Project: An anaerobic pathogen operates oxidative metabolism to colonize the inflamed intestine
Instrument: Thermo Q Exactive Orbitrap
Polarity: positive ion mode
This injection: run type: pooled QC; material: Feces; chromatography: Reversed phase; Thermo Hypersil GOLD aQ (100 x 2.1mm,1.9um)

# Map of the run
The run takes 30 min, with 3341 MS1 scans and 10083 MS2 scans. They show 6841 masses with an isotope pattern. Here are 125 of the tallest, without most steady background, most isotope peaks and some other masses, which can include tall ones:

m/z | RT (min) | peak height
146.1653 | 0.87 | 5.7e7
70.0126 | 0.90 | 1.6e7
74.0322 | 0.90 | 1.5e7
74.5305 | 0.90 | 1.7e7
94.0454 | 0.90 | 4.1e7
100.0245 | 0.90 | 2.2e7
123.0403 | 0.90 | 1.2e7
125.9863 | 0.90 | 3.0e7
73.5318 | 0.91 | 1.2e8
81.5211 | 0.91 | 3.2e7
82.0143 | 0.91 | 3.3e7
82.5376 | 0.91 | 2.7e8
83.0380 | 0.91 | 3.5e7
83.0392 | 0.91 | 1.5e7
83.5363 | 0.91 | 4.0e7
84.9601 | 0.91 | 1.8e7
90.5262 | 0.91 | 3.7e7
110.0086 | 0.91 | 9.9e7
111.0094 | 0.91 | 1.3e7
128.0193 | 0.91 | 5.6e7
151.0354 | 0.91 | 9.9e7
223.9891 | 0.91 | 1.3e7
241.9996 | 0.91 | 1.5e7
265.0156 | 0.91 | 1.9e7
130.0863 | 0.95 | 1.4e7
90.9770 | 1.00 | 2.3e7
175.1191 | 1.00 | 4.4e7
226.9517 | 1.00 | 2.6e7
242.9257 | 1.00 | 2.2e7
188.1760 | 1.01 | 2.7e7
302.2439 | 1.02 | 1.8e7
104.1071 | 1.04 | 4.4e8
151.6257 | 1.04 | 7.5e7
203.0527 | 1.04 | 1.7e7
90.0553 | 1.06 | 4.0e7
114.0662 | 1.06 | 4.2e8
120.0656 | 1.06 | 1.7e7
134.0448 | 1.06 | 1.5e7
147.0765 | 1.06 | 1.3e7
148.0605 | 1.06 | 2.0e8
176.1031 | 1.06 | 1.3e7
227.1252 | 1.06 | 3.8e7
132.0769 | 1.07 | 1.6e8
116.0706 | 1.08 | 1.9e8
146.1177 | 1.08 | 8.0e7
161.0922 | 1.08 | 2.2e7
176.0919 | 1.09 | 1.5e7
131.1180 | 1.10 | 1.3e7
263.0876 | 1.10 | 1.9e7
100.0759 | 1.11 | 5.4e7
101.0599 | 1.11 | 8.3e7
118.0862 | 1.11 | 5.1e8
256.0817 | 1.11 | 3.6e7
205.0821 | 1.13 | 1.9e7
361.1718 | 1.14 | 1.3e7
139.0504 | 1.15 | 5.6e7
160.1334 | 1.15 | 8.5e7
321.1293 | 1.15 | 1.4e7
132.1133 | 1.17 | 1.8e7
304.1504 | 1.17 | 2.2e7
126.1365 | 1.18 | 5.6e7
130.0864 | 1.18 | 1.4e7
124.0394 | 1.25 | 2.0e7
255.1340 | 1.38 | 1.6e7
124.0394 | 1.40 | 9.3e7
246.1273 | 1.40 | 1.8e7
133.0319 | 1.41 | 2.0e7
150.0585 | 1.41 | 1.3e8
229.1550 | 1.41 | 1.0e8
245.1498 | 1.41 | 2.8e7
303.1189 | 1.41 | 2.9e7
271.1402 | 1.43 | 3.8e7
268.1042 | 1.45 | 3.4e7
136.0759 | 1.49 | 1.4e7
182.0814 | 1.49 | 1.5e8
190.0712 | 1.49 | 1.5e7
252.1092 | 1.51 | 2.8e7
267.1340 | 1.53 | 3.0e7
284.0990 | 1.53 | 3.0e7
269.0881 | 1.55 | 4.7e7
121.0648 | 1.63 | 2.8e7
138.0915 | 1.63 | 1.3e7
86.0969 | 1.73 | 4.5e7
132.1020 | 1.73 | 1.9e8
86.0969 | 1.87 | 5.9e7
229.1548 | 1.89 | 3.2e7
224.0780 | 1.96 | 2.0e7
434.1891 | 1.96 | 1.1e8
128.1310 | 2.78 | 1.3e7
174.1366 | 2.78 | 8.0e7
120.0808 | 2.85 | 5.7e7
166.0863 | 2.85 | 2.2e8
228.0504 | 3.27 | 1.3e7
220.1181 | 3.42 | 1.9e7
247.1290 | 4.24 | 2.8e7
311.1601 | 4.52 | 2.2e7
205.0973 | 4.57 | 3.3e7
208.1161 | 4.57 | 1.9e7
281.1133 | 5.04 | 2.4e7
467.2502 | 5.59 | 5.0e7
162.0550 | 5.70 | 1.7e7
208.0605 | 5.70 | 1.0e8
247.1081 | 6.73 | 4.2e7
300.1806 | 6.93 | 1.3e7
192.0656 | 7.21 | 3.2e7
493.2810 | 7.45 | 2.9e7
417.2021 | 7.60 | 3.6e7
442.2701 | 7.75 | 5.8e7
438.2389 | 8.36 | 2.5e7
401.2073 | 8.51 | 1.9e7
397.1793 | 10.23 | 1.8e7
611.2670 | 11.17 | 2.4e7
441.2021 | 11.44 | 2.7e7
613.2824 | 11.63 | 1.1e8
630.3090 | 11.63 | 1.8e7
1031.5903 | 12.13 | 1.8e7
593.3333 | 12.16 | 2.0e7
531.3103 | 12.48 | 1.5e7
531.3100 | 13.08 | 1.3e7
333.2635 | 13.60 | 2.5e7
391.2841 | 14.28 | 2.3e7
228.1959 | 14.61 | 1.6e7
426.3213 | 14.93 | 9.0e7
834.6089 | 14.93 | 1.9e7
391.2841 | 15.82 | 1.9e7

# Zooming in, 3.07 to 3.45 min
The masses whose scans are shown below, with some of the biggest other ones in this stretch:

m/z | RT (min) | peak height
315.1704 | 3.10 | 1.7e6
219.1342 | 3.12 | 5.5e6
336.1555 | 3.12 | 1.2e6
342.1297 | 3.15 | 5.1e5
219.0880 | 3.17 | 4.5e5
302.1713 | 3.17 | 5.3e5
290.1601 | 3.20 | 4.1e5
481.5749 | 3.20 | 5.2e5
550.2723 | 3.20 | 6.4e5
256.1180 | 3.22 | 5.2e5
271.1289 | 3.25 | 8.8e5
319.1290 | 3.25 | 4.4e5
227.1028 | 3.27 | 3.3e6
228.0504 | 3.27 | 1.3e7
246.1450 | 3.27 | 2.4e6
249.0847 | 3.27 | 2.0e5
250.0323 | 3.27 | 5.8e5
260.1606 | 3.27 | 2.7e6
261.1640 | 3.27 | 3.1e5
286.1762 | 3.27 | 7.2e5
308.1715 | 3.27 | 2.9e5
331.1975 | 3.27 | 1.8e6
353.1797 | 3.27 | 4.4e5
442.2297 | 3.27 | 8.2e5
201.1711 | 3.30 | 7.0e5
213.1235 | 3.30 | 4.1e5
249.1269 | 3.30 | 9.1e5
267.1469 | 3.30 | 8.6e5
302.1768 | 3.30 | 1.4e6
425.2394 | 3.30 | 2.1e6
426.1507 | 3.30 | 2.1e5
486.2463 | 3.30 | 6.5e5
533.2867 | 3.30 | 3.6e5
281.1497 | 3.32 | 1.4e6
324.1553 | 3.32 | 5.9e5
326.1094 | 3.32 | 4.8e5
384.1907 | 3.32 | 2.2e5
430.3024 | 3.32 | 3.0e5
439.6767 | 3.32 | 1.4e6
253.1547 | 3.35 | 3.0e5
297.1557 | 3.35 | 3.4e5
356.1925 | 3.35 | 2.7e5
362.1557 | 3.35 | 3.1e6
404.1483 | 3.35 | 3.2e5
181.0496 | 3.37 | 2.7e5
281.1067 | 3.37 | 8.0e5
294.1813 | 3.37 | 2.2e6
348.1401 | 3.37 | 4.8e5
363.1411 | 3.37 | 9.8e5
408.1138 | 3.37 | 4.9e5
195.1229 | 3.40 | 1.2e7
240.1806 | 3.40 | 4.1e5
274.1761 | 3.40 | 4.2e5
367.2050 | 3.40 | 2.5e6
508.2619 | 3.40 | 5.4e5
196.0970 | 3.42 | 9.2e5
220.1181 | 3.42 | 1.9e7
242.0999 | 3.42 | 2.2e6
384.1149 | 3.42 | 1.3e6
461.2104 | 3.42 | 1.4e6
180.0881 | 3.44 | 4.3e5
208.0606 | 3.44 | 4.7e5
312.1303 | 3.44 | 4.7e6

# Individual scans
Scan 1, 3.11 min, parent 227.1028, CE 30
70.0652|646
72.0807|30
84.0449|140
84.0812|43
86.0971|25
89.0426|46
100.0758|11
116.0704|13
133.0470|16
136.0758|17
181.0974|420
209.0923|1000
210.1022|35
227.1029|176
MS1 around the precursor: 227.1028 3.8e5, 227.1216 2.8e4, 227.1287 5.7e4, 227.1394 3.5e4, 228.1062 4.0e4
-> Tentatively Cyclo(Pro-Glu), O=C(O)CCC1NC(=O)C2CCCN2C1=O or a related isomer (C10H14N2O4, [M+H]+). Confidence 0.59. Likely class: Carboxylic acids and derivatives.
Fragment ions: 227.1029: precursor; 209.0923: C10H13N2O3+; 181.0974: C9H13N2O2+; 84.0812: C5H10N+; 84.0449: C4H6NO+; 70.0652: C4H8N+

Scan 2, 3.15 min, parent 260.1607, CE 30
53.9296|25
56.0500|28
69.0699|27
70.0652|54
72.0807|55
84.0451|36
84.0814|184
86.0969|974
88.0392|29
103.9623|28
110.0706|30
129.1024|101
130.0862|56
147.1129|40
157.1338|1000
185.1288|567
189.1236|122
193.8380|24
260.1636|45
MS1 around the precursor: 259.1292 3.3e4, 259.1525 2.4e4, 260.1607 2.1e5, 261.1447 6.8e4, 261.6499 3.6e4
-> Ion C11H22N3O4+, likely [M+H]+ of C11H21N3O4; structure open. Confidence 0.93. Likely class: Carboxylic acids and derivatives. A better scan would help confirm this.
Chance of each structure for C11H21N3O4 [M+H]+: Gln-Ile, CCC(C)C(NC(=O)C(N)CCC(N)=O)C(=O)O 0.09; Gln-Leu, CC(C)CC(NC(=O)C(N)CCC(N)=O)C(=O)O 0.05; none of these 0.86
Fragment ions: 260.1636: precursor; 189.1236: C8H17N2O3+; 185.1288: C9H17N2O2+; 157.1338: C8H17N2O+; 147.1129: C6H15N2O2+; 130.0862: C6H12NO2+; 129.1024: C6H13N2O+; 86.0969: C5H12N+; 84.0814: C5H10N+; 72.0807: C4H10N+; 70.0652: C4H8N+

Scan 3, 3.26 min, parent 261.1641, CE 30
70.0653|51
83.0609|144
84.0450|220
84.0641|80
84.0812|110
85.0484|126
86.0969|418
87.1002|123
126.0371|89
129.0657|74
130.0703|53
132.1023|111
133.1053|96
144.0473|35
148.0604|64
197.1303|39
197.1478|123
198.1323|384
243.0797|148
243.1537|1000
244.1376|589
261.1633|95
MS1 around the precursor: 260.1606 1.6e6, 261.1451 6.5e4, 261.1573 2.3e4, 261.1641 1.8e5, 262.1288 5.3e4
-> Composition C11H22N3O4+; not identified further. The selected precursor is its M+1 isotope peak.

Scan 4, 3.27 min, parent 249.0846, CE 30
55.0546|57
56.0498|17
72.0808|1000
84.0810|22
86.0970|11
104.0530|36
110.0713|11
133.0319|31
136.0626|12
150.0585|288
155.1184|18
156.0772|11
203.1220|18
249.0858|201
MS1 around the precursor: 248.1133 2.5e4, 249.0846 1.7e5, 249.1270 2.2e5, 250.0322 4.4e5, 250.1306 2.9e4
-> Comes out with scan 1, and together they fit one molecule, C10H14N2O4, as [M+H]+ there and [M+Na]+ here. Going by this scan only: Tentatively PyroGlu-Pro, O=C1CCC(C(=O)N2CCCC2C(=O)O)N1 or a related isomer (C10H14N2O4, [M+Na]+). Confidence 0.54. Likely class: Carboxylic acids and derivatives. This ion alone may not settle the call. The spectrum may be mixed.
Fragment ions: 249.0858: precursor; 72.0808: C4H10N+; 55.0546: C4H7+

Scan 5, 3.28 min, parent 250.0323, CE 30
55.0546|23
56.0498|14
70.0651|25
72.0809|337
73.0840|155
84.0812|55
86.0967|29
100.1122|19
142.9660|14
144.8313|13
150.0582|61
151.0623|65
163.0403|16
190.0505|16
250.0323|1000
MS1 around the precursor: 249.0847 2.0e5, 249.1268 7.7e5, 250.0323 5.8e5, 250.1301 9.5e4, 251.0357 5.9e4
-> Composition C9H9NNaO6+; not identified further. This ion alone may not settle the call.

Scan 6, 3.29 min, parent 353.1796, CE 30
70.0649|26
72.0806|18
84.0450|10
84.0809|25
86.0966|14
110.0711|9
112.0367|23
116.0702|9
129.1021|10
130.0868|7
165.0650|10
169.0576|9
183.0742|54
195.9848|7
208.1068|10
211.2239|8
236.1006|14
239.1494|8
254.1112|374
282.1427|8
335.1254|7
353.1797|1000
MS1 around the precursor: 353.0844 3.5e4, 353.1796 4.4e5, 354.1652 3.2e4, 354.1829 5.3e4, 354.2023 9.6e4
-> Tentatively CC(N)C(=O)NC(C)C(=O)NC(C)C(=O)NC(C(=O)O)C(C)C or a related isomer (C14H26N4O5, [M+Na]+). Confidence 0.52. Likely class: Polypeptides.
Fragment ions: 353.1797: precursor; 254.1112: C9H17N3NaO4+; 183.0742: C6H12N2NaO3+; 112.0367: C3H7NNaO2+; 84.0809: C5H10N+; 72.0806: C4H10N+; 70.0649: C4H8N+

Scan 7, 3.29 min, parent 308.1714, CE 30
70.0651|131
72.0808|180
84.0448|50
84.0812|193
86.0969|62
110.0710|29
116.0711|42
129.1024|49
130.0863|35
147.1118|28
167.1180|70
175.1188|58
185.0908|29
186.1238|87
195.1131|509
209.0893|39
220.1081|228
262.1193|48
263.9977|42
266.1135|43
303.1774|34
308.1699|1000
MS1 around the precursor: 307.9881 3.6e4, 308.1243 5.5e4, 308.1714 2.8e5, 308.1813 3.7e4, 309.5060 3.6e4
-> Low-mass fragments fit 167.1180 C9H15N2O+, 130.0863 C6H12NO2+, 129.1024 C6H13N2O+, 116.0711 C5H10NO2+, 110.0710 C5H8N3+, 86.0969 C5H12N+, 84.0812 C5H10N+, 84.0448 C4H6NO+, 72.0808 C4H10N+, 70.0651 C4H8N+. Formula candidates: C14H22N5O3+ 0.13.

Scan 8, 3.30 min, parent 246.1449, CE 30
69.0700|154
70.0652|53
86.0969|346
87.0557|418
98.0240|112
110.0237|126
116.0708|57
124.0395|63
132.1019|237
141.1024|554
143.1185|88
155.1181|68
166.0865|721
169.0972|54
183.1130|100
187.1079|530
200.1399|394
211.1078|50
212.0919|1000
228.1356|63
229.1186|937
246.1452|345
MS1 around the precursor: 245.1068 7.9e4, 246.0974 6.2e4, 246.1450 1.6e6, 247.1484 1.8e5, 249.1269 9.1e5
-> Ion C10H20N3O4+, likely [M+H]+ of C10H19N3O4; structure open. Confidence 0.99. Likely class: Carboxylic acids and derivatives.
Chance of each structure for C10H19N3O4 [M+H]+: Asparaginyl-Isoleucine, CCC(C)C(NC(=O)C(N)CC(N)=O)C(=O)O 0.18; Asn-Leu, CC(C)CC(NC(=O)C(N)CC(N)=O)C(=O)O 0.04; none of these 0.78
Fragment ions: 246.1452: precursor; 229.1186: C10H17N2O4+; 211.1078: C10H15N2O3+; 200.1399: C9H18N3O2+; 187.1079: C8H15N2O3+; 183.1130: C9H15N2O2+; 169.0972: C8H13N2O2+; 166.0865: C9H12NO2+; 155.1181: C8H15N2O+; 143.1185: C7H15N2O+; 141.1024: C7H13N2O+; 132.1019: C6H14NO2+; 124.0395: C6H6NO2+; 116.0708: C5H10NO2+; 110.0237: C5H4NO2+; 98.0240: C4H4NO2+; 87.0557: C3H7N2O+; 86.0969: C5H12N+; 70.0652: C4H8N+; 69.0700: C5H9+

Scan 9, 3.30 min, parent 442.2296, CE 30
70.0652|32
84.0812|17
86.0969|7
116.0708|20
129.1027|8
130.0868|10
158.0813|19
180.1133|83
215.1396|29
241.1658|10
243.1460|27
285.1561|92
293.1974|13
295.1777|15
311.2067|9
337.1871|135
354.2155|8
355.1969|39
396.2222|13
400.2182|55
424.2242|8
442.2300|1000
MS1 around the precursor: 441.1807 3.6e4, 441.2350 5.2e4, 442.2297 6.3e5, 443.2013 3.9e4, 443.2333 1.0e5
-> Ion C19H32N5O7+, likely [M+H]+ of C19H31N5O7; structure open. Confidence 0.84. Likely class: Carboxylic acids and derivatives.
Fragment ions: 442.2300: precursor; 400.2182: C17H30N5O6+; 355.1969: C16H27N4O5+; 337.1871: C16H25N4O4+; 295.1777: C14H23N4O3+; 293.1974: C15H25N4O2+; 285.1561: C12H21N4O4+; 243.1460: C10H19N4O3+; 241.1658: C11H21N4O2+; 215.1396: C10H19N2O3+; 180.1133: C9H14N3O+; 158.0813: C7H12NO3+; 130.0868: C6H12NO2+; 129.1027: C6H13N2O+; 116.0708: C5H10NO2+; 86.0969: C5H12N+; 84.0812: C5H10N+; 70.0652: C4H8N+

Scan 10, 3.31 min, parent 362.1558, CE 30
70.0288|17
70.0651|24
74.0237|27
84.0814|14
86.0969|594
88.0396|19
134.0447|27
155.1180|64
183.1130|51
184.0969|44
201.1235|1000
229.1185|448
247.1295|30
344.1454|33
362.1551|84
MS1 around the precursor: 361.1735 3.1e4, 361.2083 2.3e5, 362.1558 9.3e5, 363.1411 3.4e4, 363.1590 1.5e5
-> Ion C14H24N3O8+, likely [M+H]+ of C14H23N3O8; structure open. Confidence 0.99. Likely class: Peptidomimetics.
Chance of each structure for C14H23N3O8 [M+H]+: Asp-Ile-Asp, CCC(C)C(NC(=O)C(N)CC(=O)O)C(=O)NC(CC(=O)O)C(=O)O 0.10; Asp-Leu-Asp, CC(C)CC(NC(=O)C(N)CC(=O)O)C(=O)NC(CC(=O)O)C(=O)O 0.08; CC(C)CC(NC(=O)CC(N)C(=O)O)C(=O)NC(CC(=O)O)C(=O)O (in silico) 0.04; none of these 0.78
Fragment ions: 362.1551: precursor; 229.1185: C10H17N2O4+; 201.1235: C9H17N2O3+; 184.0969: C9H14NO3+; 183.1130: C9H15N2O2+; 155.1180: C8H15N2O+; 86.0969: C5H12N+

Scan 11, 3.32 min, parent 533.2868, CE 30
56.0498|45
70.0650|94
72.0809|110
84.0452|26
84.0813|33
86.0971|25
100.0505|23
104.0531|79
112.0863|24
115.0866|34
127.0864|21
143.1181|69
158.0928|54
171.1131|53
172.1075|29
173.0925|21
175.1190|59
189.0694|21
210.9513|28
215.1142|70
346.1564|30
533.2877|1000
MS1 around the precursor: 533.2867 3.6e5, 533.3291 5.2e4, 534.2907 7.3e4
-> Low-mass fragments fit 173.0925 C7H13N2O3+, 171.1131 C8H15N2O2+, 158.0928 C6H12N3O2+, 143.1181 C7H15N2O+, 127.0864 C6H11N2O+, 115.0866 C5H11N2O+, 100.0505 C3H6N3O+, 84.0813 C5H10N+, 72.0809 C4H10N+, 70.0650 C4H8N+, 56.0498 C3H6N+.

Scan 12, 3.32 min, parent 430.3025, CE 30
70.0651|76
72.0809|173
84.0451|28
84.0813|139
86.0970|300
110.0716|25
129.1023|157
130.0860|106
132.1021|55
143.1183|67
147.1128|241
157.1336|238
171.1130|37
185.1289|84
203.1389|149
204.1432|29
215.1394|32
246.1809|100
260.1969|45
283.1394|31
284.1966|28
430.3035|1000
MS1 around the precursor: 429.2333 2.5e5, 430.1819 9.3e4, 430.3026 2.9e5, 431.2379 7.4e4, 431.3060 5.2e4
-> Tentatively CCC(C)C(N)C(=O)NC(C(=O)NC(C)C(=O)NC(CCCCN)C(=O)O)C(C)C or a related isomer (C20H39N5O5, [M+H]+). Confidence 0.52. Likely class: Polypeptides.
Fragment ions: 430.3035: precursor; 284.1966: C14H26N3O3+; 260.1969: C12H26N3O3+; 246.1809: C11H24N3O3+; 215.1394: C10H19N2O3+; 203.1389: C9H19N2O3+; 185.1289: C9H17N2O2+; 171.1130: C8H15N2O2+; 157.1336: C8H17N2O+; 147.1128: C6H15N2O2+; 143.1183: C7H15N2O+; 132.1021: C6H14NO2+; 130.0860: C6H12NO2+; 129.1023: C6H13N2O+; 110.0716: C5H8N3+; 86.0970: C5H12N+; 84.0813: C5H10N+; 84.0451: C4H6NO+; 72.0809: C4H10N+; 70.0651: C4H8N+

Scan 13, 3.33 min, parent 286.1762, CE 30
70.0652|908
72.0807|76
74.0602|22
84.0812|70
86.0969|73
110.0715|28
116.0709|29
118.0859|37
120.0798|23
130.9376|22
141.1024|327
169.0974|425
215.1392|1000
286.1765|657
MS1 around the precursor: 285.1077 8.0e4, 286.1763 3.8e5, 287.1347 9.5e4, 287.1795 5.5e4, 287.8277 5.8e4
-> Tentatively Ala-Pro-Val, CC(N)C(=O)N1CCCC1C(=O)NC(C(=O)O)C(C)C or a related isomer (C13H23N3O4, [M+H]+). Confidence 0.66. Likely class: Carboxylic acids and derivatives.
Fragment ions: 286.1765: precursor; 215.1392: C10H19N2O3+; 169.0974: C8H13N2O2+; 141.1024: C7H13N2O+; 86.0969: C5H12N+; 84.0812: C5H10N+; 72.0807: C4H10N+; 70.0652: C4H8N+

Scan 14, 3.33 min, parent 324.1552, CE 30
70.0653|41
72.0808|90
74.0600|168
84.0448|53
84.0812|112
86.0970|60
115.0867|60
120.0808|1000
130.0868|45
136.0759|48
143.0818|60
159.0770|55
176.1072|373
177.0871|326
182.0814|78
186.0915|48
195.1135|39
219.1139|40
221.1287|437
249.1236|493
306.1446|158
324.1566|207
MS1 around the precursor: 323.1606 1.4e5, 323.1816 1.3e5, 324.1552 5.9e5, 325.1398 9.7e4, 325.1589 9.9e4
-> Tentatively Phe-Thr-Gly, CC(O)C(NC(=O)C(N)Cc1ccccc1)C(=O)NCC(=O)O or a related isomer (C15H21N3O5, [M+H]+). Confidence 0.53.
Fragment ions: 324.1566: precursor; 306.1446: C15H20N3O4+; 249.1236: C13H17N2O3+; 221.1287: C12H17N2O2+; 186.0915: C12H12NO+; 182.0814: C9H12NO3+; 177.0871: C6H13N2O4+; 176.1072: C11H14NO+; 159.0770: C6H11N2O3+; 143.0818: C6H11N2O2+; 136.0759: C8H10NO+; 130.0868: C6H12NO2+; 120.0808: C8H10N+; 115.0867: C5H11N2O+; 86.0970: C5H12N+; 84.0812: C5H10N+; 84.0448: C4H6NO+; 74.0600: C3H8NO+; 72.0808: C4H10N+; 70.0653: C4H8N+

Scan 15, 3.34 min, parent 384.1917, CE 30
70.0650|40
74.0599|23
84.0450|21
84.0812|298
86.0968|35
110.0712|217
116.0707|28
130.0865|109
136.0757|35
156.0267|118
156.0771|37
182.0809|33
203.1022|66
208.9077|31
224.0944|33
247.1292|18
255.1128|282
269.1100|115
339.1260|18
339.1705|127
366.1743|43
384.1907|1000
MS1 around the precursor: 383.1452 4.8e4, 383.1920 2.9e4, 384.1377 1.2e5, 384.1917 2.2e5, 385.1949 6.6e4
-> Precursor loses CH3NO to 339.1705. Formula candidates: C21H26N3O4+ 0.73. Top candidate: [M+H]+ of C21H25N3O4. If C21H26N3O4+: assigned ions: 339.1705 C20H23N2O3+, 255.1128 C15H15N2O2+, 203.1022 C8H15N2O4+, 182.0809 C9H12NO3+, 156.0771 C6H10N3O2+, 136.0757 C8H10NO+, 130.0865 C6H12NO2+, 116.0707 C5H10NO2+, 110.0712 C5H8N3+, 86.0968 C5H12N+, 84.0812 C5H10N+, 84.0450 C4H6NO+, 74.0599 C3H8NO+, 70.0650 C4H8N+.

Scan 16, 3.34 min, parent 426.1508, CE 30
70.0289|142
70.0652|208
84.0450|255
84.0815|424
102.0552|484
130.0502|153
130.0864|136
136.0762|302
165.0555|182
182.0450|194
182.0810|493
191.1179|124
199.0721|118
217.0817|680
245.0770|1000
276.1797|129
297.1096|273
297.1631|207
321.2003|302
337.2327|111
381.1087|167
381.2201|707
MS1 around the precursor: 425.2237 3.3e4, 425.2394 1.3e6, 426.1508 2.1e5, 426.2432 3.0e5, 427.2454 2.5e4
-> Tentatively Asp-Glu-Tyr, NC(CC(=O)O)C(=O)NC(CCC(=O)O)C(=O)NC(Cc1ccc(O)cc1)C(=O)O or a related isomer (C18H23N3O9, [M+H]+). Confidence 0.60. Likely class: Polypeptides. The spectrum may be mixed.
Fragment ions: 245.0770: C9H13N2O6+; 217.0817: C8H13N2O5+; 199.0721: C8H11N2O4+; 191.1179: C11H15N2O+; 182.0810: C9H12NO3+; 182.0450: C8H8NO4+; 165.0555: C9H9O3+; 136.0762: C8H10NO+; 130.0864: C6H12NO2+; 130.0502: C5H8NO3+; 102.0552: C4H8NO2+; 84.0815: C5H10N+; 84.0450: C4H6NO+; 70.0652: C4H8N+; 70.0289: C3H4NO+

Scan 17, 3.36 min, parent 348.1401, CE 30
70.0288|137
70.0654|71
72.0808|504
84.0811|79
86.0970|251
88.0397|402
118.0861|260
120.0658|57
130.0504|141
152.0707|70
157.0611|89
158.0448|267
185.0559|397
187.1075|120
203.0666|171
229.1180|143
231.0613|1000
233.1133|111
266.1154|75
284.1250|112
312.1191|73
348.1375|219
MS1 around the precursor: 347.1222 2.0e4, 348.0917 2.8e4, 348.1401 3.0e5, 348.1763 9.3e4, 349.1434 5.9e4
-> Tentatively Asp-Asp-Val, CC(C)C(NC(=O)C(CC(=O)O)NC(=O)C(N)CC(=O)O)C(=O)O or a related isomer (C13H21N3O8, [M+H]+). Confidence 0.52.
Chance of each structure for C13H21N3O8 [M+H]+: Asp-Asp-Val, CC(C)C(NC(=O)C(CC(=O)O)NC(=O)C(N)CC(=O)O)C(=O)O 0.29; none of these 0.71
Fragment ions: 348.1375: precursor; 312.1191: C13H18N3O6+; 284.1250: C12H18N3O5+; 233.1133: C9H17N2O5+; 231.0613: C8H11N2O6+; 229.1180: C10H17N2O4+; 203.0666: C7H11N2O5+; 187.1075: C8H15N2O3+; 185.0559: C7H9N2O4+; 158.0448: C6H8NO4+; 157.0611: C6H9N2O3+; 152.0707: C8H10NO2+; 130.0504: C5H8NO3+; 120.0658: C4H10NO3+; 118.0861: C5H12NO2+; 88.0397: C3H6NO2+; 86.0970: C5H12N+; 84.0811: C5H10N+; 72.0808: C4H10N+; 70.0654: C4H8N+; 70.0288: C3H4NO+

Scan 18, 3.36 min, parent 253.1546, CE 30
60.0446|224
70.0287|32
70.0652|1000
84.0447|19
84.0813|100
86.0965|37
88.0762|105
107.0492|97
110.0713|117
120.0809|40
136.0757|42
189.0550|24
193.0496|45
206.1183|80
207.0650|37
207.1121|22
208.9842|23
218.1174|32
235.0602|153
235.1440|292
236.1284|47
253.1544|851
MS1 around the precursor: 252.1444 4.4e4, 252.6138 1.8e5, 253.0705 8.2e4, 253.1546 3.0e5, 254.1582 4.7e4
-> Ion C13H21N2O3+, likely [M+H]+ of C13H20N2O3; structure open. Confidence 0.74. The spectrum may be mixed.
Chance of each structure for C13H20N2O3 [M+H]+: NCCC(O)CNC(=O)CCc1ccc(O)cc1 (in silico) 0.13; none of these 0.87
Fragment ions: 253.1544: precursor; 236.1284: C13H18NO3+; 235.1440: C13H19N2O2+; 206.1183: C12H16NO2+; 136.0757: C8H10NO+; 107.0492: C7H7O+; 88.0762: C4H10NO+; 84.0813: C5H10N+; 70.0652: C4H8N+; 60.0446: C2H6NO+

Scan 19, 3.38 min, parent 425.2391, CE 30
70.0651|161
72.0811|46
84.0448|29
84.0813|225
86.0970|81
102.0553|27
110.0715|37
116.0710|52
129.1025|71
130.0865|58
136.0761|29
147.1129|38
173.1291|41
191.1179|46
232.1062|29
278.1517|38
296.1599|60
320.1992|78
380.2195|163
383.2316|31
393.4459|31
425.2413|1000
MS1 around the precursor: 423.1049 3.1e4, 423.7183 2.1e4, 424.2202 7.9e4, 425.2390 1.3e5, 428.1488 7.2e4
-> Composition C20H33N4O6+; not identified further. Confidence 0.90. Likely class: Carboxylic acids and derivatives. A better scan would help confirm this.
Fragment ions: 425.2413: precursor; 380.2195: C19H30N3O5+; 296.1599: C14H22N3O4+; 278.1517: C16H22O4+•; 191.1179: C11H15N2O+; 173.1291: C8H17N2O2+; 147.1129: C6H15N2O2+; 136.0761: C8H10NO+; 130.0865: C6H12NO2+; 129.1025: C6H13N2O+; 116.0710: C5H10NO2+; 110.0715: C5H8N3+; 102.0553: C4H8NO2+; 86.0970: C5H12N+; 84.0813: C5H10N+; 84.0448: C4H6NO+; 72.0811: C4H10N+; 70.0651: C4H8N+

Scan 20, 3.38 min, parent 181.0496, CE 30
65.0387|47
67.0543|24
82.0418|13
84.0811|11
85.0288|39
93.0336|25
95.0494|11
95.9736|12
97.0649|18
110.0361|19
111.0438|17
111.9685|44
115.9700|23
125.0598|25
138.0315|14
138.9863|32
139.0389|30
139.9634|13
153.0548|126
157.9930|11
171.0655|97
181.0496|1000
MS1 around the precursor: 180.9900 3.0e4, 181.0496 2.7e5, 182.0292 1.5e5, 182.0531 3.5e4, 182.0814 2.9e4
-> Tentatively Syringic acid, COc1cc(C(=O)O)cc(OC)c1O or a related isomer (C9H10O5, [M+H-H2O]+). Confidence 0.67. Likely class: Benzene and substituted derivatives.
Chance of each structure for C9H10O5 [M+H-H2O]+: Syringic acid, COc1cc(C(=O)O)cc(OC)c1O 0.43; 3-Hydroxy-4,5-dimethoxybenzoic acid, COc1cc(C(=O)O)cc(O)c1OC 0.04; none of these 0.53
Fragment ions: 181.0496: precursor; 153.0548: C8H9O3+; 139.0389: C7H7O3+; 138.0315: C7H6O3+•; 125.0598: C7H9O2+; 111.0438: C6H7O2+; 110.0361: C6H6O2+•; 97.0649: C6H9O+; 95.0494: C6H7O+; 93.0336: C6H5O+; 85.0288: C4H5O2+; 67.0543: C5H7+; 65.0387: C5H5+

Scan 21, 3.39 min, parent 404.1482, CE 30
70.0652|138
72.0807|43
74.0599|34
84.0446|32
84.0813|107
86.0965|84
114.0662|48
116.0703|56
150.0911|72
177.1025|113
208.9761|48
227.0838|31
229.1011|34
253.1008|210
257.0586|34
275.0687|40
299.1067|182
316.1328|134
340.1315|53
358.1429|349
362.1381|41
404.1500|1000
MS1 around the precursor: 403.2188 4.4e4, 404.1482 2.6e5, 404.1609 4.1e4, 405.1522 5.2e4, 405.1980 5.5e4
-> Precursor loses C2H2O to 362.1381, CH2O2 to 358.1429, CH2O2 + H2O to 340.1315. Low-mass fragments fit 150.0911 C9H12NO+, 116.0703 C5H10NO2+, 114.0662 C4H8N3O+, 86.0965 C5H12N+, 84.0813 C5H10N+, 84.0446 C4H6NO+, 74.0599 C3H8NO+, 72.0807 C4H10N+, 70.0652 C4H8N+. Formula candidates: C16H26N3O7S+ 0.18.

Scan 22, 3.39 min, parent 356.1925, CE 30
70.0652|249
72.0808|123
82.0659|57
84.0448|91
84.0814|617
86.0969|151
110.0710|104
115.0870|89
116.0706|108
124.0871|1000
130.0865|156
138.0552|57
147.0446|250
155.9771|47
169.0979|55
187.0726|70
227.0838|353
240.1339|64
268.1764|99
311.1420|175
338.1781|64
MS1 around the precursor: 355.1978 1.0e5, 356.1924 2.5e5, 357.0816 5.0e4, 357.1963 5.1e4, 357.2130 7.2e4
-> Low-mass fragments fit 169.0979 C8H13N2O2+, 138.0552 C7H8NO2+, 130.0865 C6H12NO2+, 124.0871 C6H10N3+, 116.0706 C5H10NO2+, 115.0870 C5H11N2O+, 110.0710 C5H8N3+, 86.0969 C5H12N+, 84.0814 C5H10N+, 84.0448 C4H6NO+, 72.0808 C4H10N+, 70.0652 C4H8N+.

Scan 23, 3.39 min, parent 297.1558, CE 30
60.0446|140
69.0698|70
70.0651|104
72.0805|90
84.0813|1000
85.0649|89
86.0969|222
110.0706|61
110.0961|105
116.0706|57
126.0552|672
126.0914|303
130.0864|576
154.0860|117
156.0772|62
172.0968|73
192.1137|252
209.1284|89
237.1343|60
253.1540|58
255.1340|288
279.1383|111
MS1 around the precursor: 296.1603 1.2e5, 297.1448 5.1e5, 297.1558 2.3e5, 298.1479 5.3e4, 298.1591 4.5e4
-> Ion C13H21N4O4+, likely [M+H]+ of C13H20N4O4; structure open. Confidence 0.90. Likely class: Carboxylic acids and derivatives. The spectrum may be mixed.
Fragment ions: 255.1340: C12H19N2O4+; 237.1343: C11H17N4O2+; 209.1284: C11H17N2O2+; 192.1137: C10H14N3O+; 172.0968: C8H14NO3+; 156.0772: C6H10N3O2+; 154.0860: C8H12NO2+; 130.0864: C6H12NO2+; 126.0914: C7H12NO+; 126.0552: C6H8NO2+; 116.0706: C5H10NO2+; 110.0961: C7H12N+; 110.0706: C5H8N3+; 86.0969: C5H12N+; 85.0649: C5H9O+; 84.0813: C5H10N+; 72.0805: C4H10N+; 70.0651: C4H8N+; 69.0698: C5H9+; 60.0446: C2H6NO+

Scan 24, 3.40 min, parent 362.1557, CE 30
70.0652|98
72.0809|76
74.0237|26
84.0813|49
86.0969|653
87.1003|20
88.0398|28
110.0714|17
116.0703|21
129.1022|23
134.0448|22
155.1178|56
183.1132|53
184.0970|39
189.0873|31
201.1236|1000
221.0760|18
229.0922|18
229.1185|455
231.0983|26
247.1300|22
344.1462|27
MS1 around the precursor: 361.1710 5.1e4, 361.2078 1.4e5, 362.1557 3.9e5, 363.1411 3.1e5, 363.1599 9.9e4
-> Ion C14H24N3O8+, likely [M+H]+ of C14H23N3O8; structure open. Confidence 0.99. Likely class: Peptidomimetics.
Chance of each structure for C14H23N3O8 [M+H]+: Asp-Ile-Asp, CCC(C)C(NC(=O)C(N)CC(=O)O)C(=O)NC(CC(=O)O)C(=O)O 0.10; Asp-Leu-Asp, CC(C)CC(NC(=O)C(N)CC(=O)O)C(=O)NC(CC(=O)O)C(=O)O 0.08; CC(C)CC(NC(=O)CC(N)C(=O)O)C(=O)NC(CC(=O)O)C(=O)O (in silico) 0.04; none of these 0.78
Fragment ions: 229.1185: C10H17N2O4+; 201.1236: C9H17N2O3+; 183.1132: C9H15N2O2+; 155.1178: C8H15N2O+; 86.0969: C5H12N+; 84.0813: C5H10N+; 72.0809: C4H10N+; 70.0652: C4H8N+

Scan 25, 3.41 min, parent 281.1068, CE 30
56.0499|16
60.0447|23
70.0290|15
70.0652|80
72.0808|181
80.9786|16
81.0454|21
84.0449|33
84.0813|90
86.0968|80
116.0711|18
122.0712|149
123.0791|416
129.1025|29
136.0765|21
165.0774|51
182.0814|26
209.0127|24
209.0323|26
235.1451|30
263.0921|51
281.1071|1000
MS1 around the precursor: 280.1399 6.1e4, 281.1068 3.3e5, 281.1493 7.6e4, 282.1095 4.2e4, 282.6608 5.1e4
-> Ion C12H17N4O2S+, likely [M+H]+ of C12H16N4O2S; structure open. A better scan would help confirm this. Confidence 0.75.
Chance of each structure: Cc1ncc(Cn2c(C)c(CCO)sc2=O)c(N)n1 as [M+H]+ 0.38; Cc1ncc(C[n+]2csc(CCOO)c2C)c(N)n1 as [M]+ 0.05; CC1=C(CCO)S(=O)C=[N+]1Cc1cnc(C)nc1N as [M]+ 0.03; none of these 0.54
Fragment ions: 281.1071: precursor; 209.0127: C7H5N4O2S+; 165.0774: C7H9N4O+; 136.0765: C8H10NO+; 129.1025: C6H13N2O+; 123.0791: C6H9N3+•; 122.0712: C6H8N3+; 116.0711: C5H10NO2+; 86.0968: C5H12N+; 84.0813: C5H10N+; 84.0449: C4H6NO+; 81.0454: C4H5N2+; 72.0808: C4H10N+; 70.0652: C4H8N+; 60.0447: C2H6NO+

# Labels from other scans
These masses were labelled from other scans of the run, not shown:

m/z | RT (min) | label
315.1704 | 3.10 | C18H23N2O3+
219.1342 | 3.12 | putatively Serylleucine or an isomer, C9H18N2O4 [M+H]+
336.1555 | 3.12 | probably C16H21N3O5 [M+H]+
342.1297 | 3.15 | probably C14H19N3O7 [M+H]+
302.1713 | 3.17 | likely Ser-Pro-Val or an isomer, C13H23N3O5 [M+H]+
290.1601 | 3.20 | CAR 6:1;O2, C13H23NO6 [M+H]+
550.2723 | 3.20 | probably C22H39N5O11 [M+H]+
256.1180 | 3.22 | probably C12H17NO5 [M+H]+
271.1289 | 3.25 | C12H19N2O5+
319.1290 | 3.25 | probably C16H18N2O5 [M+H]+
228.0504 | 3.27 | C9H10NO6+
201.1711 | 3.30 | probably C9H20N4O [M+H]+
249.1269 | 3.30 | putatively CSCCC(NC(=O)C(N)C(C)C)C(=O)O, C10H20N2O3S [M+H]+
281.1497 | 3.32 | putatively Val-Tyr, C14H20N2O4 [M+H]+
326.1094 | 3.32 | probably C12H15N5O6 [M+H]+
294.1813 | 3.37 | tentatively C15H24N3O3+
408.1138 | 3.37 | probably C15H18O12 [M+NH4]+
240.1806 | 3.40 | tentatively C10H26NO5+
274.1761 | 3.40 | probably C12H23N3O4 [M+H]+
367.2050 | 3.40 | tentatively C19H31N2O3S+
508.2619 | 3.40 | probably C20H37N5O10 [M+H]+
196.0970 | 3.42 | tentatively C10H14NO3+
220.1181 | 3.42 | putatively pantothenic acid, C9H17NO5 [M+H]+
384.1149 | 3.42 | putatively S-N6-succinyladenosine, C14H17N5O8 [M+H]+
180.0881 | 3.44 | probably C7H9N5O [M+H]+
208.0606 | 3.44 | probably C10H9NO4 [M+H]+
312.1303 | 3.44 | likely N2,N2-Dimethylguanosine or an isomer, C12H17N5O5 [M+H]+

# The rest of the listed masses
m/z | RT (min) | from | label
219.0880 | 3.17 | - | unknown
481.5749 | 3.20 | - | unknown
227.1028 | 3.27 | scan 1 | tentatively Cyclo(Pro-Glu) or an isomer, C10H14N2O4 [M+H]+
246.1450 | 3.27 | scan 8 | probably C10H19N3O4 [M+H]+
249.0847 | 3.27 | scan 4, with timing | tentatively PyroGlu-Pro or an isomer, C10H14N2O4 [M+Na]+ (the spectrum may be mixed), though it may just be [M+Na]+ of the molecule that gives 227.1028 (tentatively Cyclo(Pro-Glu) or an isomer)
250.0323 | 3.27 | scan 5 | probably C9H9NNaO6+
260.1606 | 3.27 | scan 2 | probably C11H21N3O4 [M+H]+
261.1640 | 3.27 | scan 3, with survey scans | probably an isotope peak of 260.1606
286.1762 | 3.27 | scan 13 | tentatively Ala-Pro-Val or an isomer, C13H23N3O4 [M+H]+
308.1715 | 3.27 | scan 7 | unknown
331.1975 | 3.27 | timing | probably [M+H]+ of the molecule that gives 353.1797 (C14H26N4O5)
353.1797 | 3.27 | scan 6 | tentatively CC(N)C(=O)NC(C)C(=O)NC(C)C(=O)NC(C(=O)O)C(C)C or an isomer, C14H26N4O5 [M+Na]+
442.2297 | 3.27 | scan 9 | probably C19H31N5O7 [M+H]+
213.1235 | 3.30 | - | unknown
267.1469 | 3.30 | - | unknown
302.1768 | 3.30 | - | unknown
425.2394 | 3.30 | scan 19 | probably C20H33N4O6+
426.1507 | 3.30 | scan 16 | tentatively Asp-Glu-Tyr or an isomer, C18H23N3O9 [M+H]+ (the spectrum may be mixed)
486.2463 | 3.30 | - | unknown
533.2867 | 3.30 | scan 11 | unknown
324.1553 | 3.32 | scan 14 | tentatively Phe-Thr-Gly or an isomer, C15H21N3O5 [M+H]+
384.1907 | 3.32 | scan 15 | unknown
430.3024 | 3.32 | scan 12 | tentatively CCC(C)C(N)C(=O)NC(C(=O)NC(C)C(=O)NC(CCCCN)C(=O)O)C(C)C or an isomer, C20H39N5O5 [M+H]+
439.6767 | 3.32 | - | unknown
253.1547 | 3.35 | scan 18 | probably C13H20N2O3 [M+H]+ (the spectrum may be mixed)
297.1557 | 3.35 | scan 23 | probably C13H20N4O4 [M+H]+ (the spectrum may be mixed)
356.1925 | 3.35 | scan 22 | unknown
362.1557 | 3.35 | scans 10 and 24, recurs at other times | probably C14H23N3O8 [M+H]+ (perhaps background, or a peak's tail)
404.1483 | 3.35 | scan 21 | unknown
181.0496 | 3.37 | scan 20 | tentatively Syringic acid or an isomer, C9H10O5 [M+H-H2O]+
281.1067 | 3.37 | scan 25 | probably C12H16N4O2S [M+H]+
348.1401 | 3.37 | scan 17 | tentatively Asp-Asp-Val or an isomer, C13H21N3O8 [M+H]+
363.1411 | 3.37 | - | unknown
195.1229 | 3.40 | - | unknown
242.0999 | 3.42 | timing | probably [M+Na]+ of the molecule that gives 220.1181 (putatively pantothenic acid)
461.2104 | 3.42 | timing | probably [2M+Na]+ of the molecule that gives 220.1181 (putatively pantothenic acid)

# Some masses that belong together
- At 3.27 min, 2 masses probably come from one molecule, tentatively CC(N)C(=O)NC(C)C(=O)NC(C)C(=O)NC(C(=O)O)C(C)C or an isomer (C14H26N4O5): 353.1797 [M+Na]+ and 331.1975 [M+H]+.
- At 3.42 min, 3 masses probably come from one molecule, putatively pantothenic acid (C9H17NO5): 220.1181 [M+H]+, 242.0999 [M+Na]+ and 461.2104 [2M+Na]+.